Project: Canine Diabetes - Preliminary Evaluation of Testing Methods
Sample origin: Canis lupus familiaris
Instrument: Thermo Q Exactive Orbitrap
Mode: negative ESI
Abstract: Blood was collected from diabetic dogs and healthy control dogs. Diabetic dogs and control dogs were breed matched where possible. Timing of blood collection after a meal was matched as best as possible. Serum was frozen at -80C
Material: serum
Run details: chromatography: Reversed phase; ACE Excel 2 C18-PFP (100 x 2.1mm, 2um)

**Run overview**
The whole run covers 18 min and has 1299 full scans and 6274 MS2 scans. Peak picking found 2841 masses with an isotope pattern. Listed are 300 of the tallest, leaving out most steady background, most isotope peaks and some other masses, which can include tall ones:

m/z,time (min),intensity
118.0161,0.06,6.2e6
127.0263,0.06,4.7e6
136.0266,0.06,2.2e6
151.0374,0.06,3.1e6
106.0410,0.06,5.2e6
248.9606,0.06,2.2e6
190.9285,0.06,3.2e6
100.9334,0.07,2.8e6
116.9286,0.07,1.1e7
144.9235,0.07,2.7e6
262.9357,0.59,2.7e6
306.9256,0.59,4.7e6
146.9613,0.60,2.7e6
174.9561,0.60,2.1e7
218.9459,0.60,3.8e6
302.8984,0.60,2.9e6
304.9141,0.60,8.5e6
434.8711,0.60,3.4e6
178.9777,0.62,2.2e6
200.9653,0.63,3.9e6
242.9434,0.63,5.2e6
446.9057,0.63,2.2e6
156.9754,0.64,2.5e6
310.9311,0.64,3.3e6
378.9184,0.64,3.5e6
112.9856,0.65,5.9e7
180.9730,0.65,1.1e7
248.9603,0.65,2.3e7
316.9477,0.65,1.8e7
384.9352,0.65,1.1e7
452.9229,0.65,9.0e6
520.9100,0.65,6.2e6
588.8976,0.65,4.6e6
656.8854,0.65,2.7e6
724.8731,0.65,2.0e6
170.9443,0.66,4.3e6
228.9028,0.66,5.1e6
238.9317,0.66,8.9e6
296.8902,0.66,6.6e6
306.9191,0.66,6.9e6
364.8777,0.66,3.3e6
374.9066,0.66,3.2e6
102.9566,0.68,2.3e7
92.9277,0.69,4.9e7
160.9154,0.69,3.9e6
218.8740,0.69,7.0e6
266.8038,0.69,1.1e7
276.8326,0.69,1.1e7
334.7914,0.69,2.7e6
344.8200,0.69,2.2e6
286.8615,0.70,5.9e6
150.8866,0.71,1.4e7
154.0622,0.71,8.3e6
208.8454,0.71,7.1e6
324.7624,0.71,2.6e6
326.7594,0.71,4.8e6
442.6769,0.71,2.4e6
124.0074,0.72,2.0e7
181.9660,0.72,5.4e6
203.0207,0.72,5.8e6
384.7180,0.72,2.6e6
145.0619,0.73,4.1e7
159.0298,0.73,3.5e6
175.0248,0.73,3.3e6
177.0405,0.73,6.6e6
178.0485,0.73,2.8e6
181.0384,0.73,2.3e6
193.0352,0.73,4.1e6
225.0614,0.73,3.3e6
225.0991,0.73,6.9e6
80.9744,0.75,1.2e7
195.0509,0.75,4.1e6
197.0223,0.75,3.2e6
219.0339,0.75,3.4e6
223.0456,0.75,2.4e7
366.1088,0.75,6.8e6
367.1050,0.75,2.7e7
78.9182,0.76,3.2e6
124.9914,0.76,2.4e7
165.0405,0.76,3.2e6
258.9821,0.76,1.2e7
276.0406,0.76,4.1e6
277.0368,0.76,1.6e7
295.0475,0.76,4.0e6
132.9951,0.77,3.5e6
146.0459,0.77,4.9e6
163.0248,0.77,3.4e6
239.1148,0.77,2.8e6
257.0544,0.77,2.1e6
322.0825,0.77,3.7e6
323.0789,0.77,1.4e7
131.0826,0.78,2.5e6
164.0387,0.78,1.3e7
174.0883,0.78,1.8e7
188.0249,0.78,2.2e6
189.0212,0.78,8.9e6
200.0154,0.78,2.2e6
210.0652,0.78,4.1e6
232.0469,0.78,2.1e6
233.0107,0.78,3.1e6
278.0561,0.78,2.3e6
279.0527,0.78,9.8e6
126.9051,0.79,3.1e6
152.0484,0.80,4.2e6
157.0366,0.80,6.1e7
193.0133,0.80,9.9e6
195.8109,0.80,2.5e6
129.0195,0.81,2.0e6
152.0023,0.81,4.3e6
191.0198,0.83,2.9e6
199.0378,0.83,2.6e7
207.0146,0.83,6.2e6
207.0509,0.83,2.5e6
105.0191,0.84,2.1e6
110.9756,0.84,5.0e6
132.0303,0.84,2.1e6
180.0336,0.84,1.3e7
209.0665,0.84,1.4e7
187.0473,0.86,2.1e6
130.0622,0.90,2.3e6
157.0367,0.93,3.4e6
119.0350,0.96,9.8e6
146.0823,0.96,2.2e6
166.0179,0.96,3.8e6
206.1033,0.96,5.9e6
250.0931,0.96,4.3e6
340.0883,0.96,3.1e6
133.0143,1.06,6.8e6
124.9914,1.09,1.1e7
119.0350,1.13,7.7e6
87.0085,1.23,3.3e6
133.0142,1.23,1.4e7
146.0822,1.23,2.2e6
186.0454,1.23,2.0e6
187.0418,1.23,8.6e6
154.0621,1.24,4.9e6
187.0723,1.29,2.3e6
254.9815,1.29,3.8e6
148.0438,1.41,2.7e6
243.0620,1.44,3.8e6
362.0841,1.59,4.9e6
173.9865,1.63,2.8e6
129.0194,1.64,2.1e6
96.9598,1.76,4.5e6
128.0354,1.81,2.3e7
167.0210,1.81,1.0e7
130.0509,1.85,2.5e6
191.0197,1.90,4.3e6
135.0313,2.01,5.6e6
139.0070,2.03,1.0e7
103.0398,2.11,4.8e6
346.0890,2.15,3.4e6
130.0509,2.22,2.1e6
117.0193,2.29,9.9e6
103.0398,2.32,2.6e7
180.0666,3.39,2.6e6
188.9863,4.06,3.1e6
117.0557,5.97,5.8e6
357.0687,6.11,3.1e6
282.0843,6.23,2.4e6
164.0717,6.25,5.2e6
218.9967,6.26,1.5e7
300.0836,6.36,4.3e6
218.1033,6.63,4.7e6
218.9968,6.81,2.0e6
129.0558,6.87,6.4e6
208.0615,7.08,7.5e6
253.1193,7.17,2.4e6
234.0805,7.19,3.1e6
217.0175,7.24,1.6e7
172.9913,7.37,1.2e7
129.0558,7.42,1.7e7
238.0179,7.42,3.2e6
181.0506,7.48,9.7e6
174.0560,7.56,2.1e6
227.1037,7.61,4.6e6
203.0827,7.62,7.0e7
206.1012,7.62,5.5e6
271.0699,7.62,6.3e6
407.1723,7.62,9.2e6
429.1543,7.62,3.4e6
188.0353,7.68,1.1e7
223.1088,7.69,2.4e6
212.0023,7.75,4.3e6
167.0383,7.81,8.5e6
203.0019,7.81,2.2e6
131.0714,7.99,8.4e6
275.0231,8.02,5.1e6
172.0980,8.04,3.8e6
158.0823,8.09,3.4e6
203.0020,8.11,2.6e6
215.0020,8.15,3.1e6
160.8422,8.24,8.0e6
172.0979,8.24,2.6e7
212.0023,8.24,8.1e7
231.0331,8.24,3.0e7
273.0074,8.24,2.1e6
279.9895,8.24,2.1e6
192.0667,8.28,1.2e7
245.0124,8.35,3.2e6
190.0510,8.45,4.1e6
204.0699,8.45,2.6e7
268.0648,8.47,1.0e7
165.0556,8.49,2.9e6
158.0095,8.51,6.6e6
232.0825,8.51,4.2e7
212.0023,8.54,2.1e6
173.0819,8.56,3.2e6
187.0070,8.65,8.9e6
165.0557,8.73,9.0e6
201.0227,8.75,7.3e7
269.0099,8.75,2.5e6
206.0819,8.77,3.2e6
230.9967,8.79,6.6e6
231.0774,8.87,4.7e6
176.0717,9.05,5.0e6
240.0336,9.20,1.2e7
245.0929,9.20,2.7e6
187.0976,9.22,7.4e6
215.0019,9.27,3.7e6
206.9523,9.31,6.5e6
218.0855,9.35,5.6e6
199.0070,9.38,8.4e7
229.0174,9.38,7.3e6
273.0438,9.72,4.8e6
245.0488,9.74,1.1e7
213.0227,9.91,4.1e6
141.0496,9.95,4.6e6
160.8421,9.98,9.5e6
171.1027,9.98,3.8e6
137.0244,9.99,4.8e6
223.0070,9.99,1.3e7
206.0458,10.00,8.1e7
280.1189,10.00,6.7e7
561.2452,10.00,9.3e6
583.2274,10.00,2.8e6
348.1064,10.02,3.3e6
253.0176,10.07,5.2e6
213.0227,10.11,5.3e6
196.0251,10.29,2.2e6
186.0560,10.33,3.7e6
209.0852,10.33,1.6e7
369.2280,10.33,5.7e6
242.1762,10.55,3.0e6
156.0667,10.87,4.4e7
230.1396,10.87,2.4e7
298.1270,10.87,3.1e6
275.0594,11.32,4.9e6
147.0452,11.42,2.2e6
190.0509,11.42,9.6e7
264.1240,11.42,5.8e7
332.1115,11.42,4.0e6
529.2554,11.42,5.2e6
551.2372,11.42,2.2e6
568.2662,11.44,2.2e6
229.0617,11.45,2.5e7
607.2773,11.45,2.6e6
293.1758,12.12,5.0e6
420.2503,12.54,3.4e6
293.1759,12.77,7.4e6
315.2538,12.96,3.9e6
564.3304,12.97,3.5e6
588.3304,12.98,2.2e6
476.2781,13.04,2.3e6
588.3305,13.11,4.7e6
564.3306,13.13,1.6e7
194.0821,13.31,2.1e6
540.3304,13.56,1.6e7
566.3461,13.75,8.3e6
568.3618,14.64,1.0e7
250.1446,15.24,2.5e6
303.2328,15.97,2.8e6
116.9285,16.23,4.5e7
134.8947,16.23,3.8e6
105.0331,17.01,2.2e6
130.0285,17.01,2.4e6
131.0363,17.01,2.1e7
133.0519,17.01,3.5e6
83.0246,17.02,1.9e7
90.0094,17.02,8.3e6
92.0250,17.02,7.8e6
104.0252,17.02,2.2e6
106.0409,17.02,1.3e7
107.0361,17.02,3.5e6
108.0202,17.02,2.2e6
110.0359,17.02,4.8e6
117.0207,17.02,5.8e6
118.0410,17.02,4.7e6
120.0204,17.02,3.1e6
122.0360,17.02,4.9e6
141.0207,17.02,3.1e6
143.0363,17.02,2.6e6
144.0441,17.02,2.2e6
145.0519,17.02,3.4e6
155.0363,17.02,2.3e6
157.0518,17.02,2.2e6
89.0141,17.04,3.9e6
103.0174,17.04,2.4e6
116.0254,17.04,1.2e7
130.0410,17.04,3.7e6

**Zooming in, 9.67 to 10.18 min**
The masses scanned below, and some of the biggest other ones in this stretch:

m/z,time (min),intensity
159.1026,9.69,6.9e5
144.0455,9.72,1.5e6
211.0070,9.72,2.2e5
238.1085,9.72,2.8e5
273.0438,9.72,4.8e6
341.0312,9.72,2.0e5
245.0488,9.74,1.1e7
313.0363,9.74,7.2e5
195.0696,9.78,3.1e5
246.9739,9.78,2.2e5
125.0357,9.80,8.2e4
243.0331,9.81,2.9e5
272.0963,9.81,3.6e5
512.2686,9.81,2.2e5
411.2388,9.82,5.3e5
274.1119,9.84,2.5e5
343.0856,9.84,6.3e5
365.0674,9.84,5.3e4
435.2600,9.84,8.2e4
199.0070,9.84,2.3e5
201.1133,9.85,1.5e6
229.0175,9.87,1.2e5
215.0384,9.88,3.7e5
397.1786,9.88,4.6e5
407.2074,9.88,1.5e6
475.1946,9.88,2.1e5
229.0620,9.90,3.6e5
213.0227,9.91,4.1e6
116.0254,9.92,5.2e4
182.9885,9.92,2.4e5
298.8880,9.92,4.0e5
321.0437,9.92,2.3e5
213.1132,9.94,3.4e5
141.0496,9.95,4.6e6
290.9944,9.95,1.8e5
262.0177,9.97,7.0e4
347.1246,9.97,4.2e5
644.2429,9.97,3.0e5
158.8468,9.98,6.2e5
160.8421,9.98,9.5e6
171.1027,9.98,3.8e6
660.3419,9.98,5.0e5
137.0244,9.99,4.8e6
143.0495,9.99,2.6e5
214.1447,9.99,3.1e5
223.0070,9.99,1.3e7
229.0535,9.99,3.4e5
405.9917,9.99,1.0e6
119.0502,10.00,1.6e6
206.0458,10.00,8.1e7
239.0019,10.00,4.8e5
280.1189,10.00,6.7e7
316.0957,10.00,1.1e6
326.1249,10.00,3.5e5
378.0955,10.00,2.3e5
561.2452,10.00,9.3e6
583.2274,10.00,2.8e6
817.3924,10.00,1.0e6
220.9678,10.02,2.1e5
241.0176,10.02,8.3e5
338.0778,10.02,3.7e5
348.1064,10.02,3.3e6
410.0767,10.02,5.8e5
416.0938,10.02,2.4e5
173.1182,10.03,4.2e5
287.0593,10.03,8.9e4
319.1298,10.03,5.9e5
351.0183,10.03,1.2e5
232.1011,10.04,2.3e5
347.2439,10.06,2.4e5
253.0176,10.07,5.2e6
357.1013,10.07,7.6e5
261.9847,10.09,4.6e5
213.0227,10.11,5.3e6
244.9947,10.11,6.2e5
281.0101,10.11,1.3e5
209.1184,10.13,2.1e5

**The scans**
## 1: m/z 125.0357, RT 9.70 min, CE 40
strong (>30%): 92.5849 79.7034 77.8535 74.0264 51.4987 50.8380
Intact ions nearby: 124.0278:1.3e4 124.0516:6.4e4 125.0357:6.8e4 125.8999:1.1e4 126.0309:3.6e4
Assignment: The ion is C5H5N2O2-. This scan alone may not settle the call. Much of the strong signal is not assigned to this ion.

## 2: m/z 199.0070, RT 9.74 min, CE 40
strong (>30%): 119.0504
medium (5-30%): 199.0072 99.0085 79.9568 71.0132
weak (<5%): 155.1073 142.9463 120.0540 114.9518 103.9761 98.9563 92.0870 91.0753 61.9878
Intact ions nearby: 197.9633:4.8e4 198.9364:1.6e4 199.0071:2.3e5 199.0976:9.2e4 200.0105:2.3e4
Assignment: C8H7O4S-; most likely C8H8O4S as [M-H]-. No structure assigned. Estimated probability 0.97.
Chance of each structure for C8H8O4S [M-H]-:
- (3-ethenylphenyl)oxidanesulfonic acid, C=Cc1cccc(OS(=O)(=O)O)c1 (0.19)
- 4-vinylphenol sulfate, C=Cc1ccc(OS(=O)(=O)O)cc1 (0.10)
- 2-phenylethenyl hydrogen sulfate, O=S(=O)(O)OC=Cc1ccccc1 (0.04)
- other (0.67)
Peak formulas, by exact mass:
- 71.0132: C3H3O2-
- 99.0085: C4H3O3- (loss of C4H4OS)
- 119.0504: C8H7O- (loss of SO3)
- 199.0072: C8H7O4S- precursor

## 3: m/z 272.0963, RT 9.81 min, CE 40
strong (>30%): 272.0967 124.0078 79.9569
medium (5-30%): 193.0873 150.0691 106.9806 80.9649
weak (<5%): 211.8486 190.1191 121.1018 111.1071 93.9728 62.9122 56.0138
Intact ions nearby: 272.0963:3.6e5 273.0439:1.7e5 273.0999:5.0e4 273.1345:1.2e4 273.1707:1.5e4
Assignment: C12H18NO4S-; most likely C12H19NO4S as [M-H]-. No structure assigned. Estimated probability 0.98.
Peak formulas, by exact mass:
- 80.9649: HO3S-
- 106.9806: C2H3O3S-
- 124.0078: C2H6NO3S-
- 150.0691: C9H10O2-•
- 193.0873: C11H13O3- (loss of CH5NOS)
- 272.0967: C12H18NO4S- precursor

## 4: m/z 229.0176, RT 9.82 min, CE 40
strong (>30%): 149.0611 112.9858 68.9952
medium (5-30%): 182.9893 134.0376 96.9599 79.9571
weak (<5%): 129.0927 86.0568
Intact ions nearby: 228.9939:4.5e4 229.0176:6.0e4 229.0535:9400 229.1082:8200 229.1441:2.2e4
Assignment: Tentative composition C9H9O5S-. Estimated probability 0.81. The spectrum may be mixed.
Peak formulas, by exact mass:
- 96.9599: HO4S-
- 149.0611: C9H9O2- (loss of SO3)

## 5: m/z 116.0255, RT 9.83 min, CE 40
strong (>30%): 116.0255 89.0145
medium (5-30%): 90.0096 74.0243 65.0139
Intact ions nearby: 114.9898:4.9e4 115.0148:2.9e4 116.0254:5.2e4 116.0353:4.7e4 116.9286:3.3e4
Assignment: C6H2N3-; most likely C6H3N3 as [M-H]-. No structure assigned. Estimated probability 0.98.
Chance of each structure for C6H3N3 [M-H]-:
- prop-1-ene-1,1,3-tricarbonitrile, N#CCC=C(C#N)C#N (0.11)
- 1H-pyrrole-3,4-dicarbonitrile, N#Cc1c[nH]cc1C#N (0.04)
- 1H-pyrrole-2,3-dicarbonitrile, N#Cc1cc[nH]c1C#N (0.03)
- other (0.82)
Peak formulas, by exact mass:
- 90.0096: C4N3- (loss of C2H2)
- 116.0255: C6H2N3- precursor

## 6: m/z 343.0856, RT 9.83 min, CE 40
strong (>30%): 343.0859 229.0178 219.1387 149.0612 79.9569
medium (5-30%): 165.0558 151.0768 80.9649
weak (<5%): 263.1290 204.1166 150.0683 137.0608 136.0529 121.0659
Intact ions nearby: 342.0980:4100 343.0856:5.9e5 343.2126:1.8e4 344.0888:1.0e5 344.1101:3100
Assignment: C15H19O7S-; most likely C15H20O7S as [M-H]-. No structure assigned. Estimated probability 0.84.
Chance of each structure for C15H20O7S [M-H]-:
- gamma-CEHC sulfate, Cc1c(OS(=O)(=O)O)cc2c(c1C)OC(C)(CCC(=O)O)CC2 (0.50)
- other (0.50)
Peak formulas, by exact mass:
- 80.9649: HO3S-
- 149.0612: C9H9O2-
- 151.0768: C9H11O2-
- 165.0558: C9H9O3-
- 219.1387: C14H19O2-
- 229.0178: C9H9O5S-
- 343.0859: C15H19O7S- precursor

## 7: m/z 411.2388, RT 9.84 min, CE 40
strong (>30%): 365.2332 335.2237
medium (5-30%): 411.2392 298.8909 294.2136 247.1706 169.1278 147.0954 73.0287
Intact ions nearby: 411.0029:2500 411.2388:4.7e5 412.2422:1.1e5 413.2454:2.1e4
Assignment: The ion is C22H35O7-. Estimated probability 1.00.
Peak formulas, by exact mass:
- 73.0287: C3H5O2-
- 247.1706: C16H23O2-
- 335.2237: C20H31O4- (loss of C2H4O3)
- 365.2332: C21H33O5- (loss of CH2O2)
- 411.2392: C22H35O7- precursor

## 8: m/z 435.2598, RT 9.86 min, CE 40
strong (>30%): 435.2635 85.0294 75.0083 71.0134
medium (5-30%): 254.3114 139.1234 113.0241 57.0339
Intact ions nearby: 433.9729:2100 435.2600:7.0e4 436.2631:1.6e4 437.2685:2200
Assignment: C21H39O9-; most likely C21H40O9 as [M-H]-. No structure assigned. Estimated probability 0.88.
Chance of each structure for C21H40O9 [M-H]-:
- CCCCCCCCCCCCOCC(O)COC1OC(C(=O)O)C(O)C(O)C1O (in silico) (0.15)
- CCCCCCCCCCCCOCC(CO)OC1OC(C(=O)O)C(O)C(O)C1O (in silico) (0.06)
- other (0.79)
Peak formulas, by exact mass:
- 57.0339: C3H5O-
- 71.0134: C3H3O2-
- 75.0083: C2H3O3-
- 85.0294: C4H5O2-
- 113.0241: C5H5O3-
- 435.2635: C21H39O9- precursor

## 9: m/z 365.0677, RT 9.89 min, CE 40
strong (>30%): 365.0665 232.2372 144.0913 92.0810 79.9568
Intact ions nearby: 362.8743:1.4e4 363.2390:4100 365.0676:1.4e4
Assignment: Elutes with scan 6, and the two masses fit one molecule, C15H20O7S, as [M-H]- there and [M+Na-2H]- here. So this ion is probably C15H18NaO7S-.

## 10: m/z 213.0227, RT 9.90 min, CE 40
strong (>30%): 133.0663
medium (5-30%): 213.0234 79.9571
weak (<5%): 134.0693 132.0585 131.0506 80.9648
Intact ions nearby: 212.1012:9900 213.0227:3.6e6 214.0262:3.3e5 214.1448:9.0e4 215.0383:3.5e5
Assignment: The ion is C9H9O4S-. Estimated probability 1.00. Class: Organic sulfuric acids and derivatives.
Peak formulas, by exact mass:
- 133.0663: C9H9O- (loss of SO3)
- 213.0234: C9H9O4S- precursor

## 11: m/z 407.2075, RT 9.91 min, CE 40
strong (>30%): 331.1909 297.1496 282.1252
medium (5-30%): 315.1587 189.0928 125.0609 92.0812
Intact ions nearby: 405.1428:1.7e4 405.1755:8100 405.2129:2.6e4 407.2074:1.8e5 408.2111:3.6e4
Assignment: Level 2: Hydrocortisone | C21H30O5 | [M+HCOO]- | CC12CCC(=O)C=C1CCC1C2C(O)CC2(C)C1CCC2(O)C(=O)CO Isomers are not excluded. Class: Lipids and lipid-like molecules / Steroids and steroid derivatives.
Peak formulas, by exact mass:
- 125.0609: C7H9O2-
- 189.0928: C12H13O2-
- 297.1496: C19H21O3-
- 331.1909: C20H27O4- from *C(=O)C1(O)CCC2C3CCC4=CC(=O)CCC4(C)C3C(O)CC21C

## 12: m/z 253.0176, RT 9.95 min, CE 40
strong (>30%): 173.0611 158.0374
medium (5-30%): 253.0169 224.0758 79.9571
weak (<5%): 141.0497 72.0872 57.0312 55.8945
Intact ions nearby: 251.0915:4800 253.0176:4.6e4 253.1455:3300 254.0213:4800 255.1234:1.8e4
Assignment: C11H9O5S-; most likely C11H10O5S as [M-H]-. No structure assigned. Estimated probability 0.99. Class: Naphthalenes.
Peak formulas, by exact mass:
- 158.0374: C10H6O2-•
- 173.0611: C11H9O2- (loss of SO3)
- 253.0169: C11H9O5S- precursor

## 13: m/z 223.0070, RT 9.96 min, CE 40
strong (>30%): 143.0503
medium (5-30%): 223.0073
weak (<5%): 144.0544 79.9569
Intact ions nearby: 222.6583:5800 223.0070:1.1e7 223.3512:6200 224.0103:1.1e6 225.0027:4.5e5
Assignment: C10H7O4S-; most likely C10H8O4S as [M-H]-. No structure assigned. Estimated probability 1.00. Class: Naphthalenes.
Chance of each structure for C10H8O4S [M-H]-:
- 2-naphthyl sulfate, O=S(=O)(O)Oc1ccc2ccccc2c1 (0.19)
- naphthalen-1-yl hydrogen sulfate, O=S(=O)(O)Oc1cccc2ccccc12 (0.09)
- other (0.72)
Peak formulas, by exact mass:
- 143.0503: C10H7O- (loss of SO3)
- 223.0073: C10H7O4S- precursor

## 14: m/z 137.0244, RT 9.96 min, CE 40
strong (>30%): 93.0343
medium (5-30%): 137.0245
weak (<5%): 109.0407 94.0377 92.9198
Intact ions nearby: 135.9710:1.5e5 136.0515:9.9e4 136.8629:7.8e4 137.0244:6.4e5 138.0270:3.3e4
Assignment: C7H5O3-; most likely C7H6O3 as [M-H]-. No structure assigned. Estimated probability 0.99.
Chance of each structure for C7H6O3 [M-H]-:
- Salicylic acid, O=C(O)c1ccccc1O (0.18)
- 4-Hydroxybenzoic acid, O=C(O)c1ccc(O)cc1 (0.18)
- 3-hydroxybenzoic acid, O=C(O)c1cccc(O)c1 (0.05)
- other (0.59)
Peak formulas, by exact mass:
- 93.0343: C6H5O- (loss of CO2)
- 137.0245: C7H5O3- precursor

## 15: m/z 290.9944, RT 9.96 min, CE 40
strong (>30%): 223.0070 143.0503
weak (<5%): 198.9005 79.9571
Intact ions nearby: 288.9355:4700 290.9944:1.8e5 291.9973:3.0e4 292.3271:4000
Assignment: C11H8NaO6S-; most likely C10H8O4S as [M-H+HCOONa]-. No structure assigned. Another ion of the same compound would help confirm this. Estimated probability 0.84.
Peak formulas, by exact mass:
- 143.0503: C10H7O-
- 223.0070: C10H7O4S- (loss of CHNaO2)

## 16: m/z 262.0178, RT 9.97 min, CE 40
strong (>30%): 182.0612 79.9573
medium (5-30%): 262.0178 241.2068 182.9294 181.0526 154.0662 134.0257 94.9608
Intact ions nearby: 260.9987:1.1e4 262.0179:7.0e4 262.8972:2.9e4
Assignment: C12H8NO4S-; most likely C12H9NO4S as [M-H]-. No structure assigned. Estimated probability 0.90.
Peak formulas, by exact mass:
- 134.0257: C7H4NO2-
- 154.0662: C11H8N-
- 182.0612: C12H8NO- (loss of SO3)
- 262.0178: C12H8NO4S- precursor

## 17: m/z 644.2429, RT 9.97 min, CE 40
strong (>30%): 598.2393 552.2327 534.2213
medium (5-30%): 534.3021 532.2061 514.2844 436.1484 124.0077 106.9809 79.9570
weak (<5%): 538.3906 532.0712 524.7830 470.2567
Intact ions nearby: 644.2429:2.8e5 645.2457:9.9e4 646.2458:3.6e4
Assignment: Neutral losses: CH2O2 to 598.2393. Formula candidates: C35H38N3O7S-, score 0.09. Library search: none.

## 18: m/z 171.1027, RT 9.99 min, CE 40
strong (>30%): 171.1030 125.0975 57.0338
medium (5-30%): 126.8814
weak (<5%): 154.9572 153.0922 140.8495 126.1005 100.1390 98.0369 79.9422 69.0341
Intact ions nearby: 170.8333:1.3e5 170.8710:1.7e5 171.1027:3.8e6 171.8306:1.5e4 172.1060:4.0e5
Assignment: The ion is C9H15O3-. Estimated probability 1.00.
Peak formulas, by exact mass:
- 57.0338: C3H5O-
- 125.0975: C8H13O- (loss of CH2O2)
- 171.1030: C9H15O3- precursor

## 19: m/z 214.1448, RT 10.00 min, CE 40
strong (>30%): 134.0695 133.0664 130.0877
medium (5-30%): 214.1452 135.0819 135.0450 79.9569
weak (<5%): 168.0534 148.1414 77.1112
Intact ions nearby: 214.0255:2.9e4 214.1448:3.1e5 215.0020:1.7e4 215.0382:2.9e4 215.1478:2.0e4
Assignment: C11H20NO3-; most likely C11H21NO3 as [M-H]-. No structure assigned. Estimated probability 0.98. Class: Carboxylic acids and derivatives.
Peak formulas, by exact mass:
- 130.0877: C6H12NO2- (loss of C5H8O)
- 133.0664: C9H9O-
- 135.0819: C9H11O-
- 214.1452: C11H20NO3- precursor

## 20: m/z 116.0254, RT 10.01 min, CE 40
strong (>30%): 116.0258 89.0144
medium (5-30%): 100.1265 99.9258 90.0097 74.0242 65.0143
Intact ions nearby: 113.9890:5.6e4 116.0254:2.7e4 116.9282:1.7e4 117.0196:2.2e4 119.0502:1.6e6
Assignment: C6H2N3-; most likely C6H3N3 as [M-H]-. No structure assigned. Estimated probability 0.99.
Chance of each structure for C6H3N3 [M-H]-:
- prop-1-ene-1,1,3-tricarbonitrile, N#CCC=C(C#N)C#N (0.11)
- 1H-pyrrole-3,4-dicarbonitrile, N#Cc1c[nH]cc1C#N (0.04)
- 1H-pyrrole-2,3-dicarbonitrile, N#Cc1cc[nH]c1C#N (0.03)
- other (0.82)
Peak formulas, by exact mass:
- 90.0097: C4N3- (loss of C2H2)
- 116.0258: C6H2N3- precursor

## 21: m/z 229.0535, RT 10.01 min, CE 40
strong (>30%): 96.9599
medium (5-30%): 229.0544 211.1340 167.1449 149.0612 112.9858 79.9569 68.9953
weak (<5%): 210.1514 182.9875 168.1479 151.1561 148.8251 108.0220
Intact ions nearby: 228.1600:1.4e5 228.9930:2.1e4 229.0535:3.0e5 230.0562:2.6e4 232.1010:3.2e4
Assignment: Formula candidates: C10H13O4S-, score 0.45. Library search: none.

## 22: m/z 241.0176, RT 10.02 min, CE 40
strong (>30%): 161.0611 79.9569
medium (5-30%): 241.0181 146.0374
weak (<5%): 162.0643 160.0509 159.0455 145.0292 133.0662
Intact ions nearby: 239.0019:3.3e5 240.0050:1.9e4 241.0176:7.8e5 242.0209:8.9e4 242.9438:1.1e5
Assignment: C10H9O5S-; most likely C10H10O5S as [M-H]-. No structure assigned. Estimated probability 0.99.
Peak formulas, by exact mass:
- 133.0662: C9H9O-
- 146.0374: C9H6O2-•
- 159.0455: C10H7O2- (loss of H2O3S)
- 161.0611: C10H9O2- (loss of SO3)
- 241.0181: C10H9O5S- precursor

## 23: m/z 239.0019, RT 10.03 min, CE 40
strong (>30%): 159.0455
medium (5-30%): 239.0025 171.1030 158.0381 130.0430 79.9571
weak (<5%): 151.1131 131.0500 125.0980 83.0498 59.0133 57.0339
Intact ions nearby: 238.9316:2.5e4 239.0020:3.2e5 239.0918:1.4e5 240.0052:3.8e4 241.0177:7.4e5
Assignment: C10H7O5S-; most likely C10H8O5S as [M-H]-. No structure assigned. Estimated probability 0.99.
Peak formulas, by exact mass:
- 159.0455: C10H7O2- (loss of SO3)
- 239.0025: C10H7O5S- precursor

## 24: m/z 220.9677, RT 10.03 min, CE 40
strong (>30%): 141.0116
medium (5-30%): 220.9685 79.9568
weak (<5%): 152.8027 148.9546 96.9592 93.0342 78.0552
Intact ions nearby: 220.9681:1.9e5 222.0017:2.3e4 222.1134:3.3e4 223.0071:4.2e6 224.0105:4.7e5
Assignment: Neutral losses: SO3 to 141.0116. Formula candidates: C7H6ClO4S-, score 0.36. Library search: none.

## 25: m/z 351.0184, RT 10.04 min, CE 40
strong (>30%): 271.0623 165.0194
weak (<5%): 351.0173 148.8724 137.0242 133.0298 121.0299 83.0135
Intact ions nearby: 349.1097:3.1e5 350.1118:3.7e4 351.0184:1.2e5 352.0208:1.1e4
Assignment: C15H11O8S-; most likely C15H12O8S as [M-H]-. No structure assigned. Estimated probability 0.99. Class: Isoflavonoids.
Chance of each structure for C15H12O8S [M-H]-:
- O=C1c2c(O)cc(O)cc2OCC1c1ccc(OS(=O)(=O)O)cc1 (in silico) (0.09)
- O=C1c2c(O)cc(OS(=O)(=O)O)cc2OCC1c1ccc(O)cc1 (in silico) (0.05)
- other (0.86)
Peak formulas, by exact mass:
- 165.0194: C8H5O4-
- 271.0623: C15H11O5- (loss of SO3)
- 351.0173: C15H11O8S- precursor

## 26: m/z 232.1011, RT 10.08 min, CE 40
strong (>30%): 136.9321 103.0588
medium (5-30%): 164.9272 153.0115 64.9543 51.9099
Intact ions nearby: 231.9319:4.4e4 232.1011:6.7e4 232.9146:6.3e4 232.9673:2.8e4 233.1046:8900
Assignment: C10H18NO3S-; most likely C10H19NO3S as [M-H]-. No structure assigned. Much of the strong signal is not assigned to this ion.

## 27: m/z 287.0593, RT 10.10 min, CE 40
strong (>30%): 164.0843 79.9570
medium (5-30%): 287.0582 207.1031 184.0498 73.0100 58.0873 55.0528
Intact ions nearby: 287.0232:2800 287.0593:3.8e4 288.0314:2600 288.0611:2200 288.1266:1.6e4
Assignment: Neutral losses: SO3 to 207.1031. Formula candidates: C12H15O6S-, score 0.35. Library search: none.

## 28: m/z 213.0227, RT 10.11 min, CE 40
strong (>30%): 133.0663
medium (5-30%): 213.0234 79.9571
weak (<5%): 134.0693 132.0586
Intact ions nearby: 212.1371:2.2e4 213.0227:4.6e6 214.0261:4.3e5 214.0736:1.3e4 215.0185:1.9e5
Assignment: C9H9O4S-; most likely C9H10O4S as [M-H]-. No structure assigned. Estimated probability 1.00. Class: Organic sulfuric acids and derivatives.
Chance of each structure for C9H10O4S [M-H]-:
- (4-prop-1-enylphenyl) hydrogen sulfate, CC=Cc1ccc(OS(=O)(=O)O)cc1 (in silico) (0.13)
- other (0.87)
Peak formulas, by exact mass:
- 133.0663: C9H9O- (loss of SO3)
- 213.0234: C9H9O4S- precursor

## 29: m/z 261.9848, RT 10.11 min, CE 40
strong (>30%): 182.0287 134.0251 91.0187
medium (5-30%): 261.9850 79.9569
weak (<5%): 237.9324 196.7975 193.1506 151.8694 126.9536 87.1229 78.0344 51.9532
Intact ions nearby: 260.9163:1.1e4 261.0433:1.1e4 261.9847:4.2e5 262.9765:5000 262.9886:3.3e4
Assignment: C8H8NO5S2-; most likely C8H9NO5S2 as [M-H]-. No structure assigned. Estimated probability 0.99. Class: Organic sulfuric acids and derivatives.
Chance of each structure for C8H9NO5S2 [M-H]-:
- CSC(=N)c1ccc(OS(=O)(=O)O)cc1O (in silico) (0.15)
- other (0.85)
Peak formulas, by exact mass:
- 134.0251: C7H4NO2-
- 182.0287: C8H8NO2S- (loss of SO3)
- 261.9850: C8H8NO5S2- precursor

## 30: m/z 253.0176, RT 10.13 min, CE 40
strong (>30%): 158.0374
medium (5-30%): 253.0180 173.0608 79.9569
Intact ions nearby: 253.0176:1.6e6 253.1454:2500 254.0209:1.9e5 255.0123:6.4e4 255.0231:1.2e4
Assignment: C11H9O5S-; most likely C11H10O5S as [M-H]-. No structure assigned. Estimated probability 1.00. Class: Naphthalenes.
Peak formulas, by exact mass:
- 158.0374: C10H6O2-•
- 173.0608: C11H9O2- (loss of SO3)
- 253.0180: C11H9O5S- precursor

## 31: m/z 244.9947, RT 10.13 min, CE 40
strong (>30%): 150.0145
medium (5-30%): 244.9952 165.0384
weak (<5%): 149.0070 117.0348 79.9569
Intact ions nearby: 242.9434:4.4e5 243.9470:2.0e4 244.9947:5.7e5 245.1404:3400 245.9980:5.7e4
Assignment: C9H9O4S2-; most likely C9H10O4S2 as [M-H]-. No structure assigned. Estimated probability 0.99.
Chance of each structure for C9H10O4S2 [M-H]-:
- CSC=Cc1ccc(OS(=O)(=O)O)cc1 (in silico) (0.23)
- other (0.77)
Peak formulas, by exact mass:
- 150.0145: C8H6OS-•
- 165.0384: C9H9OS- (loss of SO3)
- 244.9952: C9H9O4S2- precursor

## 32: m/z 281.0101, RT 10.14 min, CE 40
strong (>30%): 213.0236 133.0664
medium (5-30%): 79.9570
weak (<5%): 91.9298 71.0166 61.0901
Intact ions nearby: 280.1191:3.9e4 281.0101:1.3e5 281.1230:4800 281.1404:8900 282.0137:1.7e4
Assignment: Appears at about the same time as scan 28, and the two masses fit one molecule, C9H10O4S, as [M-H]- there and [M-H+HCOONa]- here. The ion is then C10H10NaO6S-.
Peak formulas, by exact mass:
- 133.0664: C9H9O-
- 213.0236: C9H9O4S- (loss of CHNaO2)

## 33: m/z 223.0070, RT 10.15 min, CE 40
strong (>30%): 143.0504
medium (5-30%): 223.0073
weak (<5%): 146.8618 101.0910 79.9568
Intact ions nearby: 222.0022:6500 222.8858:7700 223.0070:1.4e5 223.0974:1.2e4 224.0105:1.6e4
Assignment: C10H7O4S-; most likely C10H8O4S as [M-H]-. No structure assigned. Estimated probability 1.00. Class: Naphthalenes.
Chance of each structure for C10H8O4S [M-H]-:
- 2-naphthyl sulfate, O=S(=O)(O)Oc1ccc2ccccc2c1 (0.19)
- naphthalen-1-yl hydrogen sulfate, O=S(=O)(O)Oc1cccc2ccccc12 (0.09)
- other (0.72)
Peak formulas, by exact mass:
- 143.0504: C10H7O- (loss of SO3)
- 223.0073: C10H7O4S- precursor

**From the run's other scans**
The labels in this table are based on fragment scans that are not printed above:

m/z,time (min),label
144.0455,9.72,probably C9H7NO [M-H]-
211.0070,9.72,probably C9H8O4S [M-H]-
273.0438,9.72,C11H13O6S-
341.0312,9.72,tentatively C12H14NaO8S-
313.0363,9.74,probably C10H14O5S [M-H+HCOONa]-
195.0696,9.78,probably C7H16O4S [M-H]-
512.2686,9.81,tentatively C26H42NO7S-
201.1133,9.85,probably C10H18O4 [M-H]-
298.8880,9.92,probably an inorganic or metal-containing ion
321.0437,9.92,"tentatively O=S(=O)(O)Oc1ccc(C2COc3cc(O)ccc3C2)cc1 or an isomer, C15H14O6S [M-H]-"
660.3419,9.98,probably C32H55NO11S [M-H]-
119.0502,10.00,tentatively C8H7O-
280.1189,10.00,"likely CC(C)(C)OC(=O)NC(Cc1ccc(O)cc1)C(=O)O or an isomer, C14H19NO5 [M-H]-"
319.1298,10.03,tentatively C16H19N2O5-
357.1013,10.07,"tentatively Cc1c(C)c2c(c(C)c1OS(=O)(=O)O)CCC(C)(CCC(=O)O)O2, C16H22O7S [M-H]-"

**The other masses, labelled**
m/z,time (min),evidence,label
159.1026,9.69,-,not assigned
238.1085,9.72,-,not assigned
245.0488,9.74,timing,probably [M-H]- of the molecule that gives 313.0363 (C10H14O5S)
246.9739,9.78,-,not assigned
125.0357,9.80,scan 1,probably C5H5N2O2- (the spectrum may be mixed)
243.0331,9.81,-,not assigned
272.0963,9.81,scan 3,probably C12H19NO4S [M-H]-
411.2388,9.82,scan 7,C22H35O7-
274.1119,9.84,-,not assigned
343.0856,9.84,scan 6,probably C15H20O7S [M-H]-
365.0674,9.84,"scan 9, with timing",probably [M+Na-2H]- of the molecule that gives 343.0856 (C15H20O7S)
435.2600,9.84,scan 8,probably C21H40O9 [M-H]-
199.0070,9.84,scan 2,probably C8H8O4S [M-H]-
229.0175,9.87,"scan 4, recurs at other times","tentatively C9H9O5S- (the spectrum may be mixed) (perhaps background, or a peak's tail)"
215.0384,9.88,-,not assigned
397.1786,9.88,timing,probably [M+Cl]- of the molecule that gives 407.2074 (putatively Hydrocortisone)
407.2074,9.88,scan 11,"putatively Hydrocortisone, C21H30O5 [M+HCOO]-"
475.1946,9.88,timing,probably [M+HCOO+HCOONa]- of the molecule that gives 407.2074 (putatively Hydrocortisone)
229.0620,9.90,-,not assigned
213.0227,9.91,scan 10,C9H9O4S-
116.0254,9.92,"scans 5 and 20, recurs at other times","probably C6H3N3 [M-H]- (perhaps background, or a peak's tail)"
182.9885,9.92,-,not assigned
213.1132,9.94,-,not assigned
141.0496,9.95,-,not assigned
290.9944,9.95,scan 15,probably C10H8O4S [M-H+HCOONa]-
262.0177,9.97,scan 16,probably C12H9NO4S [M-H]-
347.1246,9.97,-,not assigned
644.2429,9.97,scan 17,not assigned
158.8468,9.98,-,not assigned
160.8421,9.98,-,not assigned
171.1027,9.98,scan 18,C9H15O3-
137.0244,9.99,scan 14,probably C7H6O3 [M-H]-
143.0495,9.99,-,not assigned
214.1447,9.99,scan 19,probably C11H21NO3 [M-H]-
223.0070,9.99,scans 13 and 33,probably C10H8O4S [M-H]-
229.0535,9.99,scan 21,not assigned
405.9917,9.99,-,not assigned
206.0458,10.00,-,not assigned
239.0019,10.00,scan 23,probably C10H8O5S [M-H]-
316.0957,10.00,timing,probably [M+Cl]- of the molecule that gives 280.1189 (likely CC(C)(C)OC(=O)NC(Cc1ccc(O)cc1)C(=O)O or an isomer)
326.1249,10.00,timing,probably [M+HCOO]- of the molecule that gives 280.1189 (likely CC(C)(C)OC(=O)NC(Cc1ccc(O)cc1)C(=O)O or an isomer)
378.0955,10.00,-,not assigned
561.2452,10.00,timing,probably [2M-H]- of the molecule that gives 280.1189 (likely CC(C)(C)OC(=O)NC(Cc1ccc(O)cc1)C(=O)O or an isomer)
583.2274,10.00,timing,probably [2M+Na-2H]- of the molecule that gives 280.1189 (likely CC(C)(C)OC(=O)NC(Cc1ccc(O)cc1)C(=O)O or an isomer)
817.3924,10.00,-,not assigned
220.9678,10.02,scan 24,not assigned
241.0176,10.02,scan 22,probably C10H10O5S [M-H]-
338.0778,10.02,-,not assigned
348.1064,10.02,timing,probably [M-H+HCOONa]- of the molecule that gives 280.1189 (likely CC(C)(C)OC(=O)NC(Cc1ccc(O)cc1)C(=O)O or an isomer)
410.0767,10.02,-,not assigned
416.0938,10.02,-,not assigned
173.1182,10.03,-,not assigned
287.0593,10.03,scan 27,not assigned
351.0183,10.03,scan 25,probably C15H12O8S [M-H]-
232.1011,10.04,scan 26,probably C10H19NO3S [M-H]- (the spectrum may be mixed)
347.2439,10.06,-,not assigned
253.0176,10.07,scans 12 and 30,probably C11H10O5S [M-H]-
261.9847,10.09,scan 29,probably C8H9NO5S2 [M-H]-
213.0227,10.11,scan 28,probably C9H10O4S [M-H]-
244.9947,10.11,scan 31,probably C9H10O4S2 [M-H]-
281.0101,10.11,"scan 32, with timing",probably [M-H+HCOONa]- of the molecule that gives 213.0227 (C9H10O4S)
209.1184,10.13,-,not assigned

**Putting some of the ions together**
- At 9.74 min, 2 masses probably come from one molecule, C10H14O5S: 313.0363 [M-H+HCOONa]- and 245.0488 [M-H]-.
- At 9.84 min, 2 masses probably come from one molecule, C15H20O7S: 343.0856 [M-H]- and 365.0674 [M+Na-2H]-.
- At 9.88 min, 3 masses probably come from one molecule, putatively Hydrocortisone (C21H30O5): 407.2074 [M+HCOO]-, 397.1786 [M+Cl]- and 475.1946 [M+HCOO+HCOONa]-.
- At 10.00 min, 6 masses probably come from one molecule, likely CC(C)(C)OC(=O)NC(Cc1ccc(O)cc1)C(=O)O or an isomer (C14H19NO5): 280.1189 [M-H]-, 326.1249 [M+HCOO]-, 316.0957 [M+Cl]-, 348.1064 [M-H+HCOONa]-, 561.2452 [2M-H]- and 583.2274 [2M+Na-2H]-.
- At 10.11 min, 2 masses probably come from one molecule, C9H10O4S: 213.0227 [M-H]- and 281.0101 [M-H+HCOONa]-.